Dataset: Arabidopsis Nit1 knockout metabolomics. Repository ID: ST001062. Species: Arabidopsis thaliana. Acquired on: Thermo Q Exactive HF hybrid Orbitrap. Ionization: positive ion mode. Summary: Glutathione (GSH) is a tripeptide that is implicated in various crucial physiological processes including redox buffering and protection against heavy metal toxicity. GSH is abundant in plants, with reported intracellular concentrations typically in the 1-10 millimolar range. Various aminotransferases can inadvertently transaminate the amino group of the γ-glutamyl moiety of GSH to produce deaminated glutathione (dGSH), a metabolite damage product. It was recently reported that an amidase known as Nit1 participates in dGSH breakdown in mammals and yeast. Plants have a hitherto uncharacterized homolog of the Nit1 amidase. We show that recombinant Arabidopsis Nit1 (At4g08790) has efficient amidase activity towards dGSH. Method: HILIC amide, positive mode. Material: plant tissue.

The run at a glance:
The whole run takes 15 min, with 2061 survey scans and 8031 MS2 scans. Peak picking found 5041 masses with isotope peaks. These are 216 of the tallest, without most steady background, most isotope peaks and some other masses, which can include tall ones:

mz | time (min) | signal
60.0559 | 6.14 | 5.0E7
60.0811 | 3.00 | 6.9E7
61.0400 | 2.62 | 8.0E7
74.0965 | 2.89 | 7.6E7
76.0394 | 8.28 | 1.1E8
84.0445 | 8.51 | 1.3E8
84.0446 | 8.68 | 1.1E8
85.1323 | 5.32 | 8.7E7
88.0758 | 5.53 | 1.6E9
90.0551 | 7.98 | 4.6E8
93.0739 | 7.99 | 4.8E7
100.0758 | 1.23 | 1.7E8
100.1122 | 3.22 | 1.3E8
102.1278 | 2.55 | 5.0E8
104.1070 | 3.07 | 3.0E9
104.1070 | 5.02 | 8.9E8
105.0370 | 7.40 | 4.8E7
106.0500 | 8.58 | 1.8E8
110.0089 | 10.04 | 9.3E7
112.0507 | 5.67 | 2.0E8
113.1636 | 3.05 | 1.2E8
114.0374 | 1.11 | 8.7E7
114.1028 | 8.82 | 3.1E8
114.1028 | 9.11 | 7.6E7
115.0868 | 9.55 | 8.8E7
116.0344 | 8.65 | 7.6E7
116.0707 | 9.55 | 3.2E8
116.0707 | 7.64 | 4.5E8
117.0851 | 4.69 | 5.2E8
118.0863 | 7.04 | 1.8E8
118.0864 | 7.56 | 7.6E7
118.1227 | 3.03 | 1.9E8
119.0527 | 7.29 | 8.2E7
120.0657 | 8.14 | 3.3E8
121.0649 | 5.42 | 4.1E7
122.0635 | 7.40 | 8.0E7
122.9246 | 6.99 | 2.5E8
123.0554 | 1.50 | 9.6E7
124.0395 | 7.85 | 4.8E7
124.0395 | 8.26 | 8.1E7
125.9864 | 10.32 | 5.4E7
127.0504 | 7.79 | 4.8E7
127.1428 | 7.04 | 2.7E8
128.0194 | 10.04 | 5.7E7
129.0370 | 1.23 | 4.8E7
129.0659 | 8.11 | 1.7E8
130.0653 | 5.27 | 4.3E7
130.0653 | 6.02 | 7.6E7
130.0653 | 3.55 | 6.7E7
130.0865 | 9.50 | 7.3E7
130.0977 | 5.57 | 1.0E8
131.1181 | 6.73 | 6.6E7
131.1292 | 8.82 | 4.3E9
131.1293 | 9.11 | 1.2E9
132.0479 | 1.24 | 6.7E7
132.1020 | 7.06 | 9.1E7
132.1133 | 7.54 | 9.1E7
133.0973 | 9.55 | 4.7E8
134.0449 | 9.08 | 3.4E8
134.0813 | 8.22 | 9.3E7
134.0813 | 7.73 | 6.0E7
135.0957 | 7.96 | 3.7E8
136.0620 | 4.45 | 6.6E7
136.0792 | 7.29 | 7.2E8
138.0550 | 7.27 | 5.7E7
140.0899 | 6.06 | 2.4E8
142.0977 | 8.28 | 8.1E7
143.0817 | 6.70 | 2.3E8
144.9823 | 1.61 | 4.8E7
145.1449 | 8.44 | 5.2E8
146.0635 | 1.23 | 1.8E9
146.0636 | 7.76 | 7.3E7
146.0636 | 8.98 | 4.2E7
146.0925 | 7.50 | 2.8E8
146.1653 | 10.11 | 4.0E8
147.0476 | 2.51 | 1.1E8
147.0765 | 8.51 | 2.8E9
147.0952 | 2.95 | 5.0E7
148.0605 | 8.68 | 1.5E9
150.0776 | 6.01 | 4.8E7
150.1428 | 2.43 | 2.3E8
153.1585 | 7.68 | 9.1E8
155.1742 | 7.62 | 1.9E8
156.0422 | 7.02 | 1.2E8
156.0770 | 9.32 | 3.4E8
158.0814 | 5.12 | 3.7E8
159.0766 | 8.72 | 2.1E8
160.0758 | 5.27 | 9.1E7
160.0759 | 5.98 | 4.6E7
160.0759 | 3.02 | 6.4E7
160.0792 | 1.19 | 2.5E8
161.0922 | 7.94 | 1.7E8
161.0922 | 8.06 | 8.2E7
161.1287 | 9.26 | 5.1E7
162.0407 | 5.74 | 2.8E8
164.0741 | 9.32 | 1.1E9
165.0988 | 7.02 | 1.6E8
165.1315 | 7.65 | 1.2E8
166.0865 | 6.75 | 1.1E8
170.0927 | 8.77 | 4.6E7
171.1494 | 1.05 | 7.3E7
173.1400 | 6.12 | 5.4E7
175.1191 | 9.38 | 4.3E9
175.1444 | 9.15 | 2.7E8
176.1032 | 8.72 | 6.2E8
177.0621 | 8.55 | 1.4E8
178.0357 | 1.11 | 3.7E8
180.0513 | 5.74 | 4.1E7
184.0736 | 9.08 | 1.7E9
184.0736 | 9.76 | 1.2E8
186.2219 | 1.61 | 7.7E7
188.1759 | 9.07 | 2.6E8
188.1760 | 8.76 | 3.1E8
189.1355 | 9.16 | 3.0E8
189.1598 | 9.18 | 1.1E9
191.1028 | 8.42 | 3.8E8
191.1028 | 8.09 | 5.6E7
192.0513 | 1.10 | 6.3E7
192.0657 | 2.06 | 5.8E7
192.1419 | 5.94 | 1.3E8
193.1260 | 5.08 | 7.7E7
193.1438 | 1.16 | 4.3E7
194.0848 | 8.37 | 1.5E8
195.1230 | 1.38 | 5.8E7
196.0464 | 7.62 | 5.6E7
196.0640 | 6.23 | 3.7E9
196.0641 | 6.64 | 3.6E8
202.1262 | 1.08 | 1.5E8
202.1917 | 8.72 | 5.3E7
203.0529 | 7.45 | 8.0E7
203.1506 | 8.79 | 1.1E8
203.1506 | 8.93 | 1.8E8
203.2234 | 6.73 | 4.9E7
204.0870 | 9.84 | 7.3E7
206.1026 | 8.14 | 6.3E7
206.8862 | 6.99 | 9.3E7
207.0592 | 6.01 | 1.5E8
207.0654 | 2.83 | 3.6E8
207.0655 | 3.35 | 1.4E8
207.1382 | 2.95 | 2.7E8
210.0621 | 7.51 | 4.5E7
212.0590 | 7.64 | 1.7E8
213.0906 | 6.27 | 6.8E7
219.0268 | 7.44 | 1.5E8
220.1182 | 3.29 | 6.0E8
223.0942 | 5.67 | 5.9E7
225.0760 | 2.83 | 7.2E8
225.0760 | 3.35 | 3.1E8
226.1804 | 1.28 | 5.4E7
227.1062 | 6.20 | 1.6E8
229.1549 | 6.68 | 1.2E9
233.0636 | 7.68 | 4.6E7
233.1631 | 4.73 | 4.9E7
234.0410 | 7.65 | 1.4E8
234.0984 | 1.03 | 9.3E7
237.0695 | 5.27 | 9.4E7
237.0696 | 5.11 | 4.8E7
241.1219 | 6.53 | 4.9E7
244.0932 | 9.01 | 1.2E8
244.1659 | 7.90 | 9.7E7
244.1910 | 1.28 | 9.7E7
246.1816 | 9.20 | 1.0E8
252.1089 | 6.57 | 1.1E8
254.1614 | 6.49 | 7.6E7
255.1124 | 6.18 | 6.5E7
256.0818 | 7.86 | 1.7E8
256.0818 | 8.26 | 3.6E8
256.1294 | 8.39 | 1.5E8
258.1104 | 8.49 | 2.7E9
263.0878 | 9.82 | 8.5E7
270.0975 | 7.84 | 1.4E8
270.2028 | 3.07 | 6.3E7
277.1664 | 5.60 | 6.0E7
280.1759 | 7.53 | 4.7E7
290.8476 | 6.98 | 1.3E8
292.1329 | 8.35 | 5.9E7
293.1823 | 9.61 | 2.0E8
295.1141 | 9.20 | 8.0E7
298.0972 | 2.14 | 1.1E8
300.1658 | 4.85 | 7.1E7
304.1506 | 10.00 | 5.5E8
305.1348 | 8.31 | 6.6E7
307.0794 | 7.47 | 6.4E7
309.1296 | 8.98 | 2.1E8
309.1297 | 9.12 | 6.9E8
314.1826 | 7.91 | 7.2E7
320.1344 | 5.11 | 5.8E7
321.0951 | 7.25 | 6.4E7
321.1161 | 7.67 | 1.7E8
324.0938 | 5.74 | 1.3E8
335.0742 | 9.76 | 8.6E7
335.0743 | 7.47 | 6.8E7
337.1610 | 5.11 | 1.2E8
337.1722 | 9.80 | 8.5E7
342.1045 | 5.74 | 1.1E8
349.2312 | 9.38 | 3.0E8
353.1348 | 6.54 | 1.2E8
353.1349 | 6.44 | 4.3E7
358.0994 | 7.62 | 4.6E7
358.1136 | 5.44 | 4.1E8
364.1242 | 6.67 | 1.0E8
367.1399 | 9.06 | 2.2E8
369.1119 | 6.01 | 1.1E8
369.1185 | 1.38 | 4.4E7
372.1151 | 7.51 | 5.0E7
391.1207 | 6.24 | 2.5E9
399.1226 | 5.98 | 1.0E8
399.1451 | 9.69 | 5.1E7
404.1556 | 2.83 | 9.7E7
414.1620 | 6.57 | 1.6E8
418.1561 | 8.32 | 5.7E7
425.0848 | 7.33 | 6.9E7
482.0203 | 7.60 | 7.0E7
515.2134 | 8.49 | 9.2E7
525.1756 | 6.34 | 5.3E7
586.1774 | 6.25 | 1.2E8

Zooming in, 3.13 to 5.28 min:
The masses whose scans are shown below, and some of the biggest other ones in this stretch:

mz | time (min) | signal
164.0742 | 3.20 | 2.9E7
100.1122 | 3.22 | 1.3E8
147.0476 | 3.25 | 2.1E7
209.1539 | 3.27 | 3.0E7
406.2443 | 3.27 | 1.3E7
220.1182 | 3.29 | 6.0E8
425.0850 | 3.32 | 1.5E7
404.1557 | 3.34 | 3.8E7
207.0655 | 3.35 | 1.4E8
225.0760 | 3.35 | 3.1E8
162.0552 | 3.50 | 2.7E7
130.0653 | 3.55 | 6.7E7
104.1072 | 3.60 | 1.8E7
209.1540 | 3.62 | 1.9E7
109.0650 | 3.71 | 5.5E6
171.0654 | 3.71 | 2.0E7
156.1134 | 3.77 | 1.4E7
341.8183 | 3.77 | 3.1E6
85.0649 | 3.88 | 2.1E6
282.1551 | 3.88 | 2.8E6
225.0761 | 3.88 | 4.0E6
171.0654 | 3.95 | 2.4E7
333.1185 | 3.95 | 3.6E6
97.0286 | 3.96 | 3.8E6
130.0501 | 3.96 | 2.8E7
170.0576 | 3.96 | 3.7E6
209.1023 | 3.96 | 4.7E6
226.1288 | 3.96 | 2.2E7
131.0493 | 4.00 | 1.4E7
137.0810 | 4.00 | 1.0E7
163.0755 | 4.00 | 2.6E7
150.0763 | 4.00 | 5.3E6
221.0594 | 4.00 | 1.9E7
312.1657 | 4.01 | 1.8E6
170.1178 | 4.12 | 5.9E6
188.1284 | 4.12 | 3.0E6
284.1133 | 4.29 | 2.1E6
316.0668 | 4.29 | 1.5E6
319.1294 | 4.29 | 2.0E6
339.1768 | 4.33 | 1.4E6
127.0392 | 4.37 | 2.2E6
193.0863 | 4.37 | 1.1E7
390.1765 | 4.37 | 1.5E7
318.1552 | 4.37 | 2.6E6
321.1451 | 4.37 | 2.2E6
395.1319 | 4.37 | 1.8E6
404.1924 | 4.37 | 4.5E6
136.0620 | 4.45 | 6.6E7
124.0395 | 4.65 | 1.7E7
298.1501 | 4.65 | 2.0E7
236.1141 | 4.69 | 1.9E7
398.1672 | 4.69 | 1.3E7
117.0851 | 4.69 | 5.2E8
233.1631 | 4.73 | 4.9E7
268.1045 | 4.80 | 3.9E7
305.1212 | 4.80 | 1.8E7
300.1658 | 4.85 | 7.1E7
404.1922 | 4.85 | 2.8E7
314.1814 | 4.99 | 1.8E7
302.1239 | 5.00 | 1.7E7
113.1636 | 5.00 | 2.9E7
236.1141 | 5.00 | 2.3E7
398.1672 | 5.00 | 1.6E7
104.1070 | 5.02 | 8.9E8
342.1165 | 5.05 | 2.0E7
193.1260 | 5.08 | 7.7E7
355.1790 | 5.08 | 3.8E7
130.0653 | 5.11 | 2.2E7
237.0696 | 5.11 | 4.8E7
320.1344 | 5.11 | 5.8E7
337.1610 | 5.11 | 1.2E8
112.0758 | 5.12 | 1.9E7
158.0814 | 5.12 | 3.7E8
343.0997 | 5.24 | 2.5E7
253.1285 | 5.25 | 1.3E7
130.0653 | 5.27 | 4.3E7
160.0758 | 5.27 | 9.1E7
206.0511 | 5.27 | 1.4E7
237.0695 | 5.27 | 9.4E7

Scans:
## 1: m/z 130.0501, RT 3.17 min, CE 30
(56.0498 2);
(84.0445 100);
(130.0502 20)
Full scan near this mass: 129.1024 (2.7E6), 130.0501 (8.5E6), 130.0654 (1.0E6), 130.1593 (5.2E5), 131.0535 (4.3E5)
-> Ion C5H8NO3+, likely [M+H]+ of C5H7NO3; structure open.
Peak assignments:
- 84.0445: C4H6NO+ loss of CH2O2
- 130.0502: C5H8NO3+ (precursor)
Possible structures for C5H7NO3 [M+H]+ (probability):
- Pyroglutamic acid, O=C1CCC(C(=O)O)N1 0.15
- 2-methylidene-1,3-oxazolidine-4-carboxylic acid, C=C1NC(C(=O)O)CO1 0.04
- other 0.81

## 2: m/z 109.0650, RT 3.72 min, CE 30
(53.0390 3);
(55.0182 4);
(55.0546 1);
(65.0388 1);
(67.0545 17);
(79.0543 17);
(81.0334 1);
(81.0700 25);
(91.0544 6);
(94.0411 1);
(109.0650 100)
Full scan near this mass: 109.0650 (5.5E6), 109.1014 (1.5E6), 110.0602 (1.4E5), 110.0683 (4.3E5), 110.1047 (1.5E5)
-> The ion is C7H9O+.
Peak assignments:
- 53.0390: C4H5+ loss of C3H4O
- 55.0182: C3H3O+ loss of C4H6
- 55.0546: C4H7+ loss of C3H2O
- 67.0545: C5H7+ loss of C2H2O
- 79.0543: C6H7+ loss of CH2O
- 81.0700: C6H9+ loss of CO
- 91.0544: C7H7+ loss of H2O
- 109.0650: C7H9O+ (precursor)

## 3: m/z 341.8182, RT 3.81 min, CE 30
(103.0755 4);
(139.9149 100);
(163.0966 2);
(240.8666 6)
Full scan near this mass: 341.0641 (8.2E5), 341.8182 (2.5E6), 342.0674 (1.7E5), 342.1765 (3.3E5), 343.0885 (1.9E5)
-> Reads as inorganic or metal-containing ion.

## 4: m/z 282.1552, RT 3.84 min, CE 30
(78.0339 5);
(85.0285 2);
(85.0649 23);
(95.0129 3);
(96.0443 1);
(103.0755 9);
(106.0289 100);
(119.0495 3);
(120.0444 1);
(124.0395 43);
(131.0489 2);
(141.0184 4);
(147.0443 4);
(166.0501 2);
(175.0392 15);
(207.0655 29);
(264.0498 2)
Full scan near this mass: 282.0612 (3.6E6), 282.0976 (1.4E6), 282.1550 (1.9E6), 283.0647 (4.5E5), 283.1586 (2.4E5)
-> The ion is C11H24NO7+.
Peak assignments:
- 85.0649: C5H9O+
- 103.0755: C5H11O2+
- 141.0184: C6H5O4+

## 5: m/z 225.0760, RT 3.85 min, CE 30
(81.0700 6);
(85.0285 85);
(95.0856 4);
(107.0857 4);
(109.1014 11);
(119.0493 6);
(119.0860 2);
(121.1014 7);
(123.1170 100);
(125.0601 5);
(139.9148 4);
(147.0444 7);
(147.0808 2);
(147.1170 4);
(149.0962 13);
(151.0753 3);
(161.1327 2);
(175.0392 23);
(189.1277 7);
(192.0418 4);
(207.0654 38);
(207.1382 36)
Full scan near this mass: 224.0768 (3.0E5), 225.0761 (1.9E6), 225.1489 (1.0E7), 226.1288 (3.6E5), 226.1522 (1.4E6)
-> The ion is C11H13O5+. The spectrum may be mixed.
Peak assignments:
- 81.0700: C6H9+
- 85.0285: C4H5O2+
- 109.1014: C8H13+
- 119.0493: C8H7O+
- 125.0601: C7H9O2+
- 147.0444: C9H7O2+ loss of C2H6O3
- 175.0392: C10H7O3+
- 207.0654: C11H11O4+ loss of H2O

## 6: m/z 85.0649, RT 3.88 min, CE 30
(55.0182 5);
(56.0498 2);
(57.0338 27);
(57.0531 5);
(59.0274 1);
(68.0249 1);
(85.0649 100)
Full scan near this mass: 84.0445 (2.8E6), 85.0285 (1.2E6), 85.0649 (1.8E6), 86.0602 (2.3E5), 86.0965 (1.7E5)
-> The ion is C5H9O+. Possibly formed in the source.
Peak assignments:
- 55.0182: C3H3O+ loss of C2H6
- 57.0338: C3H5O+ loss of C2H4
- 85.0649: C5H9O+ (precursor)

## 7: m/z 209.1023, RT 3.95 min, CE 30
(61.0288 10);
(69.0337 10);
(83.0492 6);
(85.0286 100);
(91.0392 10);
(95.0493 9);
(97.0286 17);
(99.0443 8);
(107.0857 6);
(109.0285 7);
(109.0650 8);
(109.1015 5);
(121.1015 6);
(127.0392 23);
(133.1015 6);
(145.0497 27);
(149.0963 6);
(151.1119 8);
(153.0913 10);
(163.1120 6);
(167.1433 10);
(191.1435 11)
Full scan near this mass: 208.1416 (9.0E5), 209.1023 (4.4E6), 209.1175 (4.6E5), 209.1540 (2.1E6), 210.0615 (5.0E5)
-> Ion C8H17O6+, likely [M+H]+ of C8H16O6; structure open. Class: Organooxygen compounds.
Peak assignments:
- 61.0288: C2H5O2+
- 69.0337: C4H5O+
- 83.0492: C5H7O+
- 85.0286: C4H5O2+
- 91.0392: C3H7O3+
- 95.0493: C6H7O+
- 97.0286: C5H5O2+
- 99.0443: C5H7O2+
- 109.0285: C6H5O2+
- 109.0650: C7H9O+
- 127.0392: C6H7O3+
- 145.0497: C6H9O4+
Possible structures for C8H16O6 [M+H]+ (probability):
- Eleutheroside C, CCOC1OC(CO)C(O)C(O)C1O 0.43
- other 0.57

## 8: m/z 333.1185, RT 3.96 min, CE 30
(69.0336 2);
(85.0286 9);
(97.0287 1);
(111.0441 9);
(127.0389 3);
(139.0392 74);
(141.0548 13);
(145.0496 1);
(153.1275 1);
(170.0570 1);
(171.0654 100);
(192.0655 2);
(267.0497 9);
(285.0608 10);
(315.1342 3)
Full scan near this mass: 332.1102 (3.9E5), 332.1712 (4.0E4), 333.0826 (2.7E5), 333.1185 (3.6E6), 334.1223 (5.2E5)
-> Ion C14H21O9+, likely [M+H]+ of C14H20O9; structure open. Class: Organooxygen compounds.
Peak assignments:
- 85.0286: C4H5O2+
- 111.0441: C6H7O2+
- 139.0392: C7H7O3+
- 141.0548: C7H9O3+
- 171.0654: C8H11O4+
- 267.0497: C12H11O7+
- 285.0608: C12H13O8+
Possible structures for C14H20O9 [M+H]+ (probability):
- Koaburaside, COc1cc(OC2OC(CO)C(O)C(O)C2O)cc(OC)c1O 0.23
- Leonuriside A, COc1cc(O)cc(OC)c1OC1OC(CO)C(O)C(O)C1O 0.07
- COc1ccc(O)c(OC2OC(CO)C(O)C(O)C2O)c1OC 0.03
- COc1cc(OC2OC(CO)C(O)C(O)C2O)cc(O)c1OC 0.03
- other 0.64

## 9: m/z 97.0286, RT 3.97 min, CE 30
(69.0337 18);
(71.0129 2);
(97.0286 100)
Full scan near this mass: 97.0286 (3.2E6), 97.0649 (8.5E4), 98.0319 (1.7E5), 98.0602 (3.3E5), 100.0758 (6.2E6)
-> Ion C5H5O2+, likely [M+H]+ of C5H4O2; structure open.
Peak assignments:
- 69.0337: C4H5O+ loss of CO
- 71.0129: C3H3O2+ loss of C2H2
- 97.0286: C5H5O2+ (precursor)
Possible structures for C5H4O2 [M+H]+ (probability):
- 4-Pyrone, O=c1ccocc1 0.07
- 2,5-dioxabicyclo[4.1.0]hepta-1(6),3-diene, C1=COC2=C(C2)O1 0.05
- other 0.88

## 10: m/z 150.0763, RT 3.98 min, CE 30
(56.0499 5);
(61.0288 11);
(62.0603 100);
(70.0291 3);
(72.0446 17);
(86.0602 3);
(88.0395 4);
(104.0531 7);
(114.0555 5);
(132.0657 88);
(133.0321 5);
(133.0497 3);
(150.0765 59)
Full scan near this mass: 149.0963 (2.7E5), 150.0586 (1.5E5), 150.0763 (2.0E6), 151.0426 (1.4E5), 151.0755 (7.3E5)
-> Ion C5H12NO4+, likely [M+H]+ of C5H11NO4; structure open.
Peak assignments:
- 56.0499: C3H6N+ loss of C2H6O4
- 61.0288: C2H5O2+ loss of C3H7NO2
- 62.0603: C2H8NO+ loss of C3H4O3
- 72.0446: C3H6NO+ loss of C2H6O3
- 114.0555: C5H8NO2+ loss of 2 H2O
- 132.0657: C5H10NO3+ loss of H2O
- 150.0765: C5H12NO4+ (precursor)
Possible structures for C5H11NO4 [M+H]+ (probability):
- 2-aminoethyl 2,3-dihydroxypropanoate, NCCOC(=O)C(O)CO 0.29
- 2,3-dihydroxy-N-(2-hydroxyethyl)propanamide, O=C(NCCO)C(O)CO (in silico) 0.08
- other 0.63

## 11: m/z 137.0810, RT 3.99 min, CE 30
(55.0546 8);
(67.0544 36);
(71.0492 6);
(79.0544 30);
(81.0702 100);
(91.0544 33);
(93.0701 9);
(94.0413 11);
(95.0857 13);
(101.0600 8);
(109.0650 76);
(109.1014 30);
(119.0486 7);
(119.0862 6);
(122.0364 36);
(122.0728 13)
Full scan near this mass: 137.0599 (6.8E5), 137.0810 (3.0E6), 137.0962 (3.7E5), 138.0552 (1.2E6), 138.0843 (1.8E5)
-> The ion is C5H13O4+. This scan alone may not settle the call.

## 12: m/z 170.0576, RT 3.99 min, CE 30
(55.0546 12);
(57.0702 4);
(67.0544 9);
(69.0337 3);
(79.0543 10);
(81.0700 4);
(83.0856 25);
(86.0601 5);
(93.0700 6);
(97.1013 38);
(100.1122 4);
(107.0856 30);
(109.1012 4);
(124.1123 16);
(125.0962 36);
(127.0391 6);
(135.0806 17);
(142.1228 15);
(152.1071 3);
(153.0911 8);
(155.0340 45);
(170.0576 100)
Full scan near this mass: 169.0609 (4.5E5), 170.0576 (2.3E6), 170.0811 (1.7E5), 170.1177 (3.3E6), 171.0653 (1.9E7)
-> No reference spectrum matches. Formula: undetermined. Low-mass fragments fit 155.0340 C7H7O4+, 127.0391 C6H7O3+, 93.0700 C7H9+, 86.0601 C4H8NO+, 79.0543 C6H7+, 69.0337 C4H5O+, 67.0544 C5H7+, 57.0702 C4H9+, 55.0546 C4H7+. The spectrum may be mixed.

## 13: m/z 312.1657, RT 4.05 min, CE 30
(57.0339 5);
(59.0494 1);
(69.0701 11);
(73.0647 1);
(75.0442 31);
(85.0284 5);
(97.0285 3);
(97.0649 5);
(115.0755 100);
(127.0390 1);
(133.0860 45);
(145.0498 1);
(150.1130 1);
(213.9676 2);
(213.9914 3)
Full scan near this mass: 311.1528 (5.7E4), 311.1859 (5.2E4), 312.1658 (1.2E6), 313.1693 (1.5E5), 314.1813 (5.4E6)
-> Ion C12H26NO8+, likely [M+NH4]+ of C12H22O8; structure open.
Peak assignments:
- 57.0339: C3H5O+
- 69.0701: C5H9+
- 75.0442: C3H7O2+
- 85.0284: C4H5O2+
- 97.0649: C6H9O+
- 115.0755: C6H11O2+
- 133.0860: C6H13O3+

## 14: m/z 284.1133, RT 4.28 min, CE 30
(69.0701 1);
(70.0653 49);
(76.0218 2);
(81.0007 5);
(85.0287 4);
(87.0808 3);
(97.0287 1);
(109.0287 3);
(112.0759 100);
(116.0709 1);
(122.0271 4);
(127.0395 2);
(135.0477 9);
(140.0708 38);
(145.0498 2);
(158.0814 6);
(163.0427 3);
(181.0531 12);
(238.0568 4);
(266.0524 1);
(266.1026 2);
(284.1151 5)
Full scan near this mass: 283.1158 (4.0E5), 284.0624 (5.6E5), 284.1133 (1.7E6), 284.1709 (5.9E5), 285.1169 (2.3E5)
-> The ion is C13H18NO6+. Class: Carboxylic acids and derivatives.
Peak assignments:
- 70.0653: C4H8N+
- 112.0759: C6H10NO+
- 140.0708: C7H10NO2+
- 158.0814: C7H12NO3+
- 181.0531: C12H7NO+•
- 284.1151: C13H18NO6+ (precursor)

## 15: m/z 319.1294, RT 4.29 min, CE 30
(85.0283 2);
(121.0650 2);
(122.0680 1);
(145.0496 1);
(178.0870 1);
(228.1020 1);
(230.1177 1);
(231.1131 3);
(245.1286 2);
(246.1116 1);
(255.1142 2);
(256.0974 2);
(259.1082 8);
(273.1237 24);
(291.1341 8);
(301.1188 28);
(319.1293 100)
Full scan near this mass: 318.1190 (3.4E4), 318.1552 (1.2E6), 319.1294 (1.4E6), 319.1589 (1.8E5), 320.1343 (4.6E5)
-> Ion C16H19N2O5+, likely [M+H]+ of C16H18N2O5; structure open.
Peak assignments:
- 85.0283: C4H5O2+
- 121.0650: C8H9O+
- 228.1020: C14H14NO2+ loss of C2H5NO3
- 231.1131: C13H15N2O2+ loss of C3H4O3
- 245.1286: C14H17N2O2+ loss of C2H2O3
- 256.0974: C15H14NO3+ loss of CH5NO2
- 259.1082: C14H15N2O3+ loss of C2H4O2
- 273.1237: C15H17N2O3+ loss of CH2O2
- 291.1341: C15H19N2O4+ loss of CO
- 301.1188: C16H17N2O4+ loss of H2O
- 319.1293: C16H19N2O5+ (precursor)

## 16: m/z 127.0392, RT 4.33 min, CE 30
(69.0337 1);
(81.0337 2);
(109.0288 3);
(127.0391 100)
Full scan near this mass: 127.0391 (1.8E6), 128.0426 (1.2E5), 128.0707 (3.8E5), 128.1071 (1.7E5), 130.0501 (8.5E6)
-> The ion is C6H7O3+.
Peak assignments:
- 69.0337: C4H5O+ loss of C2H2O2
- 81.0337: C5H5O+ loss of CH2O2
- 109.0288: C6H5O2+ loss of H2O
- 127.0391: C6H7O3+ (precursor)

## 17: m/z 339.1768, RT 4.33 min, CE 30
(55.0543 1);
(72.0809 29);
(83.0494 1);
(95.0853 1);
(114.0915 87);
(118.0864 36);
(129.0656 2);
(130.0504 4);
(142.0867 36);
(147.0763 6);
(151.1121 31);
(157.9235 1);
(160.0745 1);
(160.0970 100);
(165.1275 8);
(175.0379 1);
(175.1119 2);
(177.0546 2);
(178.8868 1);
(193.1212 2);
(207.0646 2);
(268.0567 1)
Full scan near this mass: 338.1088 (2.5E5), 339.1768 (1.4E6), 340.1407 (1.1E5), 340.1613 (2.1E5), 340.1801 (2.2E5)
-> Tentative composition C13H27N2O8+.
Peak assignments:
- 72.0809: C4H10N+
- 114.0915: C6H12NO+
- 118.0864: C5H12NO2+
- 130.0504: C5H8NO3+
- 142.0867: C7H12NO2+
- 147.0763: C5H11N2O3+
- 151.1121: C10H15O+
- 160.0970: C7H14NO3+
- 165.1275: C11H17O+

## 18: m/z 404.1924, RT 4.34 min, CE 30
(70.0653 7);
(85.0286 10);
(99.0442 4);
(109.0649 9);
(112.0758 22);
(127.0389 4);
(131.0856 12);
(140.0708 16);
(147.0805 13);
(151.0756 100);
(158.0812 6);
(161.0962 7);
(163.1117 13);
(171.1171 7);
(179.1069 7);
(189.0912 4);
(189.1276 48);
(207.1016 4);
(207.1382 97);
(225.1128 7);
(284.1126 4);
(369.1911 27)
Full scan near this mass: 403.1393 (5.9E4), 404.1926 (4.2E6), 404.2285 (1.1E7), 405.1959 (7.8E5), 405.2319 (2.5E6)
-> The ion is C18H30NO9+.
Peak assignments:
- 85.0286: C4H5O2+
- 99.0442: C5H7O2+
- 109.0649: C7H9O+
- 127.0389: C6H7O3+
- 131.0856: C10H11+
- 147.0805: C10H11O+
- 151.0756: C9H11O2+
- 158.0812: C7H12NO3+
- 161.0962: C11H13O+
- 163.1117: C11H15O+
- 171.1171: C13H15+
- 179.1069: C11H15O2+
- 189.0912: C12H13O2+
- 189.1276: C13H17O+
- 207.1016: C12H15O3+
- 207.1382: C13H19O2+
- 225.1128: C12H17O4+
- 284.1126: C13H18NO6+

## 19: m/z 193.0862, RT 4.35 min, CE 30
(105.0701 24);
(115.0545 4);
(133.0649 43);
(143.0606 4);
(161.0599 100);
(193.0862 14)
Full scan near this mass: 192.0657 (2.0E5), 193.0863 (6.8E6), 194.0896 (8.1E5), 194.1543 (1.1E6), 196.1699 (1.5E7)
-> The ion is C11H13O3+. Class: Phenols.
Peak assignments:
- 105.0701: C8H9+ loss of C3H4O3
- 133.0649: C9H9O+ loss of C2H4O2
- 161.0599: C10H9O2+ loss of CH4O
- 193.0862: C11H13O3+ (precursor)

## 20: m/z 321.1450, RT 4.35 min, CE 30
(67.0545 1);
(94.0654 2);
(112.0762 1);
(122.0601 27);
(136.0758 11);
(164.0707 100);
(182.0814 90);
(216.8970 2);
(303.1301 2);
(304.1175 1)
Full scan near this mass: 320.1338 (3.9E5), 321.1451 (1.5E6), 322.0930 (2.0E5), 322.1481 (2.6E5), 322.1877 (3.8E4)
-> The ion is C16H21N2O5+.
Peak assignments:
- 122.0601: C7H8NO+
- 136.0758: C8H10NO+
- 164.0707: C9H10NO2+
- 182.0814: C9H12NO3+

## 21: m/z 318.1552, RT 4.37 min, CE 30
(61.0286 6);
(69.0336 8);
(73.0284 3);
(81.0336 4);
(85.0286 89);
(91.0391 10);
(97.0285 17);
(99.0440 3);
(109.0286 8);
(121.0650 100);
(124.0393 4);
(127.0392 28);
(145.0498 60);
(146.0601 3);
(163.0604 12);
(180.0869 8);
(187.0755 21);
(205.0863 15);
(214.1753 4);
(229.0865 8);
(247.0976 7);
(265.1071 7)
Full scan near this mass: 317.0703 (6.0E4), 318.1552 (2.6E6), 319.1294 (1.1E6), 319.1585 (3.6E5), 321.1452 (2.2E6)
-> C14H20O7, seen as [M+NH4]+. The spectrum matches Salidroside, OCC1OC(OCCc2ccc(O)cc2)C(O)C(O)C1O (MSI level 2). Alternative with the same formula: 2-[4-(2-hydroxyethyl)phenoxy]-6-(hydroxymethyl)oxane-3,4,5-triol (OCCc1ccc(OC2OC(CO)C(O)C(O)C2O)cc1).
Peak assignments:
- 61.0286: C2H5O2+
- 69.0336: C4H5O+
- 73.0284: C3H5O2+
- 81.0336: C5H5O+
- 85.0286: C4H5O2+
- 91.0391: C3H7O3+
- 97.0285: C5H5O2+
- 99.0440: C5H7O2+
- 109.0286: C6H5O2+
- 121.0650: C8H9O+
- 127.0392: C6H7O3+
- 145.0498: C6H9O4+
- 163.0604: C6H11O5+
- 187.0755: C12H11O2+
- 205.0863: C12H13O3+
- 229.0865: C14H13O3+
- 247.0976: C14H15O4+

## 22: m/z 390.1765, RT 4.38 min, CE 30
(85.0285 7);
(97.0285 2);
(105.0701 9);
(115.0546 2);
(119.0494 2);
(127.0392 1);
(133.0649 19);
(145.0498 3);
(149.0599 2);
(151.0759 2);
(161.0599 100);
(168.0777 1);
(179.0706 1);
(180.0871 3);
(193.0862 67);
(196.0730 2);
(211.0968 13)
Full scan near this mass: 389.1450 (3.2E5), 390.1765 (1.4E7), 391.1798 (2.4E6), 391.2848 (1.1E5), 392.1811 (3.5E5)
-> C17H24O9, seen as [M+NH4]+. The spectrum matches Syringin, COc1cc(C=CCO)cc(OC)c1OC1OC(CO)C(O)C(O)C1O (MSI level 2). No standard was run, so an isomer is possible.
Peak assignments:
- 85.0285: C4H5O2+
- 97.0285: C5H5O2+
- 105.0701: C8H9+
- 115.0546: C9H7+
- 119.0494: C8H7O+
- 127.0392: C6H7O3+
- 133.0649: C9H9O+
- 145.0498: C6H9O4+
- 149.0599: C9H9O2+
- 151.0759: C9H11O2+
- 161.0599: C10H9O2+
- 179.0706: C10H11O3+
- 193.0862: C11H13O3+
- 211.0968: C11H15O4+

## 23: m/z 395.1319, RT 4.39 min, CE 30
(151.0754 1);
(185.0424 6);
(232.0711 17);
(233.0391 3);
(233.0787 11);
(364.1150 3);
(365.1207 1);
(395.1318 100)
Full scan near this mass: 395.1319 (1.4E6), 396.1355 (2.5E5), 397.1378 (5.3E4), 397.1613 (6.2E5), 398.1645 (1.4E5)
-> C17H24O9, seen as [M+Na]+. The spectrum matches Syringin, COc1cc(C=CCO)cc(OC)c1OC1OC(CO)C(O)C(O)C1O (MSI level 2). Isomers are not excluded.
Peak assignments:
- 185.0424: C6H10NaO5+
- 232.0711: C11H13NaO4+•
- 233.0787: C11H14NaO4+
- 395.1318: C17H24NaO9+ (precursor)

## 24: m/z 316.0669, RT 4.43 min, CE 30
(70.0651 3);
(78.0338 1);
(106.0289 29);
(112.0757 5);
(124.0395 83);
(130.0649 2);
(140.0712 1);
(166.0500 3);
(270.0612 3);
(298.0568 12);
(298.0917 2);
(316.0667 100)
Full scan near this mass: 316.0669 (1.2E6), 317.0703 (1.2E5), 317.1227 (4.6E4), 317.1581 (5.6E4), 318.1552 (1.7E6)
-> The ion is C12H14NO9+.
Peak assignments:
- 106.0289: C6H4NO+
- 112.0757: C6H10NO+
- 124.0395: C6H6NO2+
- 298.0568: C12H12NO8+ loss of H2O
- 316.0667: C12H14NO9+ (precursor)

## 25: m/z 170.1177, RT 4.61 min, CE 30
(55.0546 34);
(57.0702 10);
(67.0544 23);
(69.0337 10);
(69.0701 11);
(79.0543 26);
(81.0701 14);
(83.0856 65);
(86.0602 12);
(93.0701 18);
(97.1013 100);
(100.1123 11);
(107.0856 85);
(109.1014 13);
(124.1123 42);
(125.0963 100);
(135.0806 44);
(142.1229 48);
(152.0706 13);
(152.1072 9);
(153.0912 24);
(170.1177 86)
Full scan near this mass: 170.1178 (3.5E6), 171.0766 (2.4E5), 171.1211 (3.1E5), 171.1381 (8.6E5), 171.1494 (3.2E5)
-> The ion is C9H16NO2+.
Peak assignments:
- 55.0546: C4H7+
- 57.0702: C4H9+
- 67.0544: C5H7+
- 69.0337: C4H5O+
- 69.0701: C5H9+
- 79.0543: C6H7+ loss of C3H9NO2
- 81.0701: C6H9+ loss of C3H7NO2
- 83.0856: C6H11+ loss of C3H5NO2
- 86.0602: C4H8NO+ loss of C5H8O
- 93.0701: C7H9+ loss of C2H7NO2
- 97.1013: C7H13+ loss of C2H3NO2
- 100.1123: C6H14N+ loss of C3H2O2
- 107.0856: C8H11+ loss of CH5NO2
- 109.1014: C8H13+ loss of CH3NO2
- 124.1123: C8H14N+ loss of CH2O2
- 125.0963: C8H13O+ loss of CH3NO
- 135.0806: C9H11O+ loss of H2O + NH3
- 142.1229: C8H16NO+ loss of CO
- 152.1072: C9H14NO+ loss of H2O
- 153.0912: C9H13O2+ loss of NH3
- 170.1177: C9H16NO2+ (precursor)

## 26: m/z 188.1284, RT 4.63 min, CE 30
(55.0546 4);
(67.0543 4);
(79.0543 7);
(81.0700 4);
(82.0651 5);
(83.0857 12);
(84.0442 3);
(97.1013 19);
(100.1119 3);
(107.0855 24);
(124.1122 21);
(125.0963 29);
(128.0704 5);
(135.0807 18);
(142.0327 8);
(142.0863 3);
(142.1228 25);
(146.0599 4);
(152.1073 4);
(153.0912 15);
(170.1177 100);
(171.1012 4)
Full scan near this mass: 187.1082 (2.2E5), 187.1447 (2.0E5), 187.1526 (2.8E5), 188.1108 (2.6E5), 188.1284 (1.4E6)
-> Ion C9H18NO3+, likely [M+H]+ of C9H17NO3; structure open. Class: Fatty Acyls.
Peak assignments:
- 55.0546: C4H7+
- 67.0543: C5H7+
- 79.0543: C6H7+
- 82.0651: C5H8N+
- 83.0857: C6H11+
- 97.1013: C7H13+ loss of C2H5NO3
- 107.0855: C8H11+
- 124.1122: C8H14N+ loss of CH2O2 + H2O
- 125.0963: C8H13O+ loss of CH5NO2
- 128.0704: C6H10NO2+ loss of C3H8O
- 135.0807: C9H11O+ loss of 2 H2O + NH3
- 142.1228: C8H16NO+ loss of CH2O2
- 152.1073: C9H14NO+ loss of 2 H2O
- 153.0912: C9H13O2+ loss of H2O + NH3
- 170.1177: C9H16NO2+ loss of H2O
Possible structures for C9H17NO3 [M+H]+ (probability):
- 9-amino-9-oxononanoic acid, NC(=O)CCCCCCCC(=O)O 0.35
- 8-amino-7-oxononanoic acid, CC(N)C(=O)CCCCCC(=O)O 0.07
- 8-amino-2-methyl-8-oxooctanoic acid, CC(CCCCCC(N)=O)C(=O)O 0.05
- other 0.53

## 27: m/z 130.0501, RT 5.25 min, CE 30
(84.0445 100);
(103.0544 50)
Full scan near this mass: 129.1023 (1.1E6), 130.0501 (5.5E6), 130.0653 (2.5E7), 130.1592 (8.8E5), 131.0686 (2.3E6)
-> Ion C5H8NO3+, likely [M+H]+ of C5H7NO3; structure open. Class: Carboxylic acids and derivatives. The spectrum may be mixed.
Peak assignments:
- 84.0445: C4H6NO+ loss of CH2O2
Possible structures (probability):
- Pyroglutamic acid, O=C1CCC(C(=O)O)N1 as [M+H]+ 0.15
- 4-Oxoproline, O=C1CNC(C(=O)O)C1 as [M+H]+ 0.12
- 1-formylazetidine-2-carboxylic acid, O=CN1CCC1C(=O)O as [M+H]+ 0.05
- glutamic acid, NC(CCC(=O)O)C(=O)O as [M+H-H2O]+ 0.04
- other 0.64

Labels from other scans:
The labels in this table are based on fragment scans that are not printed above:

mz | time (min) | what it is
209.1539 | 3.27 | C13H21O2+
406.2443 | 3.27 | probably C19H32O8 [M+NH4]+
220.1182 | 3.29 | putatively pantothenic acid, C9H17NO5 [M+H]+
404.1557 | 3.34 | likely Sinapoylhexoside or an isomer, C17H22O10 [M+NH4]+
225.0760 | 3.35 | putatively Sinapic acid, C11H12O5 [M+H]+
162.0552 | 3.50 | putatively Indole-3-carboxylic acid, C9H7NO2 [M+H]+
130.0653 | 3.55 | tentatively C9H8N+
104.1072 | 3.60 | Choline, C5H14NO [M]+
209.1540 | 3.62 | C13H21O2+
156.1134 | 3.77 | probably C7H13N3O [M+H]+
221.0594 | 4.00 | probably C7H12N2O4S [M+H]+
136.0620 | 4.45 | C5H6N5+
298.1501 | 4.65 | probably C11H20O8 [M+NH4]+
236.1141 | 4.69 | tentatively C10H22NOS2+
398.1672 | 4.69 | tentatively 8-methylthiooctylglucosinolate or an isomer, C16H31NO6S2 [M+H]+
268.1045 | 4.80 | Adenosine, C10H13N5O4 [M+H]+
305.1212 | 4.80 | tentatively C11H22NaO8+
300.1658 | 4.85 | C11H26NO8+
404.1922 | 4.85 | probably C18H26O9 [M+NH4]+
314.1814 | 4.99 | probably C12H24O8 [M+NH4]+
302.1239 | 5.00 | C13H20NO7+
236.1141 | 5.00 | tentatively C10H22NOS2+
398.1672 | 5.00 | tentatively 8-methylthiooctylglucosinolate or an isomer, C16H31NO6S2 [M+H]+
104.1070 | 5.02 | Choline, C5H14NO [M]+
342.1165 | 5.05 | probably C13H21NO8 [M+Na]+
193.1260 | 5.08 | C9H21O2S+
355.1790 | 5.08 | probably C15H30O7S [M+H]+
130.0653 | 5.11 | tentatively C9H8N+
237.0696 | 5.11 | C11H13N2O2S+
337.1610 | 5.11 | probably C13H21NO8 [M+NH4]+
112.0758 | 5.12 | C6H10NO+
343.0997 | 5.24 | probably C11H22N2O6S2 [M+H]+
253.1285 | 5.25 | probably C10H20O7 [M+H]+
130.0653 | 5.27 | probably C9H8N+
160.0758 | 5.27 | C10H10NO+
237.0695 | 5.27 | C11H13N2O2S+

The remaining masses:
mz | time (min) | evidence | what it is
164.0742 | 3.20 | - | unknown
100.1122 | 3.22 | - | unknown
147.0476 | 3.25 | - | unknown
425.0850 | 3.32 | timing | probably [M+K]+ of the molecule that gives 404.1557 (likely Sinapoylhexoside or an isomer)
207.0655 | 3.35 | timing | probably [M+H-H2O]+ of the molecule that gives 225.0760 (putatively Sinapic acid)
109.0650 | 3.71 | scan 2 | C7H9O+
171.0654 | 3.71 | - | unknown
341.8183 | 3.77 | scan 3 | probably an inorganic or metal-containing ion
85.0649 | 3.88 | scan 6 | C5H9O+
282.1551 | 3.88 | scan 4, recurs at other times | C11H24NO7+ (perhaps background, or a peak's tail)
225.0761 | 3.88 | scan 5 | C11H13O5+ (the spectrum may be mixed)
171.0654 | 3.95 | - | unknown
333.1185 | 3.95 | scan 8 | probably C14H20O9 [M+H]+
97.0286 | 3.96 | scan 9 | probably C5H4O2 [M+H]+
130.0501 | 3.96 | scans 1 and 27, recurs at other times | probably C5H7NO3 [M+H]+ (perhaps background, or a peak's tail)
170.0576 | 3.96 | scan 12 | unknown
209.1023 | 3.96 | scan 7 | probably C8H16O6 [M+H]+
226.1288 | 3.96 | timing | probably [M+NH4]+ of the molecule that gives 209.1023 (C8H16O6)
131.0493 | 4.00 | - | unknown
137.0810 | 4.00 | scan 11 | probably C5H13O4+
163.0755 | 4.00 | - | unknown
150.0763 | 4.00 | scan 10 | probably C5H11NO4 [M+H]+
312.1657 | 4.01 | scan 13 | probably C12H22O8 [M+NH4]+
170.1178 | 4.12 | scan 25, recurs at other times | C9H16NO2+ (perhaps background, or a peak's tail)
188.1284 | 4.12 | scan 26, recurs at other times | probably C9H17NO3 [M+H]+ (perhaps background, or a peak's tail)
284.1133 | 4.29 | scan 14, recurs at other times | C13H18NO6+ (perhaps background, or a peak's tail)
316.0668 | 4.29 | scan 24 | C12H14NO9+
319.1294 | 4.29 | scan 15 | probably C16H18N2O5 [M+H]+
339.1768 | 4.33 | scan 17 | tentatively C13H27N2O8+
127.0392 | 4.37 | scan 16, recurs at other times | C6H7O3+ (perhaps background, or a peak's tail)
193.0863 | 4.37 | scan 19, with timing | C11H13O3+, probably an in-source fragment of the molecule that gives 390.1765 (putatively Syringin or an isomer)
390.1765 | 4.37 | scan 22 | putatively Syringin or an isomer, C17H24O9 [M+NH4]+
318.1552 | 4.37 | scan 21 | putatively Salidroside or an isomer, C14H20O7 [M+NH4]+
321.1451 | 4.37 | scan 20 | C16H21N2O5+
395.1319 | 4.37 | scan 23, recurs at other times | putatively Syringin or an isomer, C17H24O9 [M+Na]+ (perhaps background, or a peak's tail)
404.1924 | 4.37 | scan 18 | C18H30NO9+
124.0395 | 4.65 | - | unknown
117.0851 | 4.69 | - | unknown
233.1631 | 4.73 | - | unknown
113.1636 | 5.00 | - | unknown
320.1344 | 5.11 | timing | probably [M+H]+ of the molecule that gives 337.1610 (C13H21NO8)
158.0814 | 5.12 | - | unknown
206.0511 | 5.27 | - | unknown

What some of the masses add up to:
- At 3.34 min, 2 masses probably come from one molecule, likely Sinapoylhexoside or an isomer (C17H22O10): 404.1557 [M+NH4]+ and 425.0850 [M+K]+.
- At 3.35 min, 2 masses probably come from one molecule, putatively Sinapic acid (C11H12O5): 225.0760 [M+H]+ and 207.0655 [M+H-H2O]+.
- At 3.96 min, 2 masses probably come from one molecule, C8H16O6: 209.1023 [M+H]+ and 226.1288 [M+NH4]+.
- At 4.37 min, 2 masses probably come from one molecule, putatively Syringin or an isomer (C17H24O9): 390.1765 [M+NH4]+ and 193.0863 fragment.
- At 5.11 min, 2 masses probably come from one molecule, C13H21NO8: 337.1610 [M+NH4]+ and 320.1344 [M+H]+.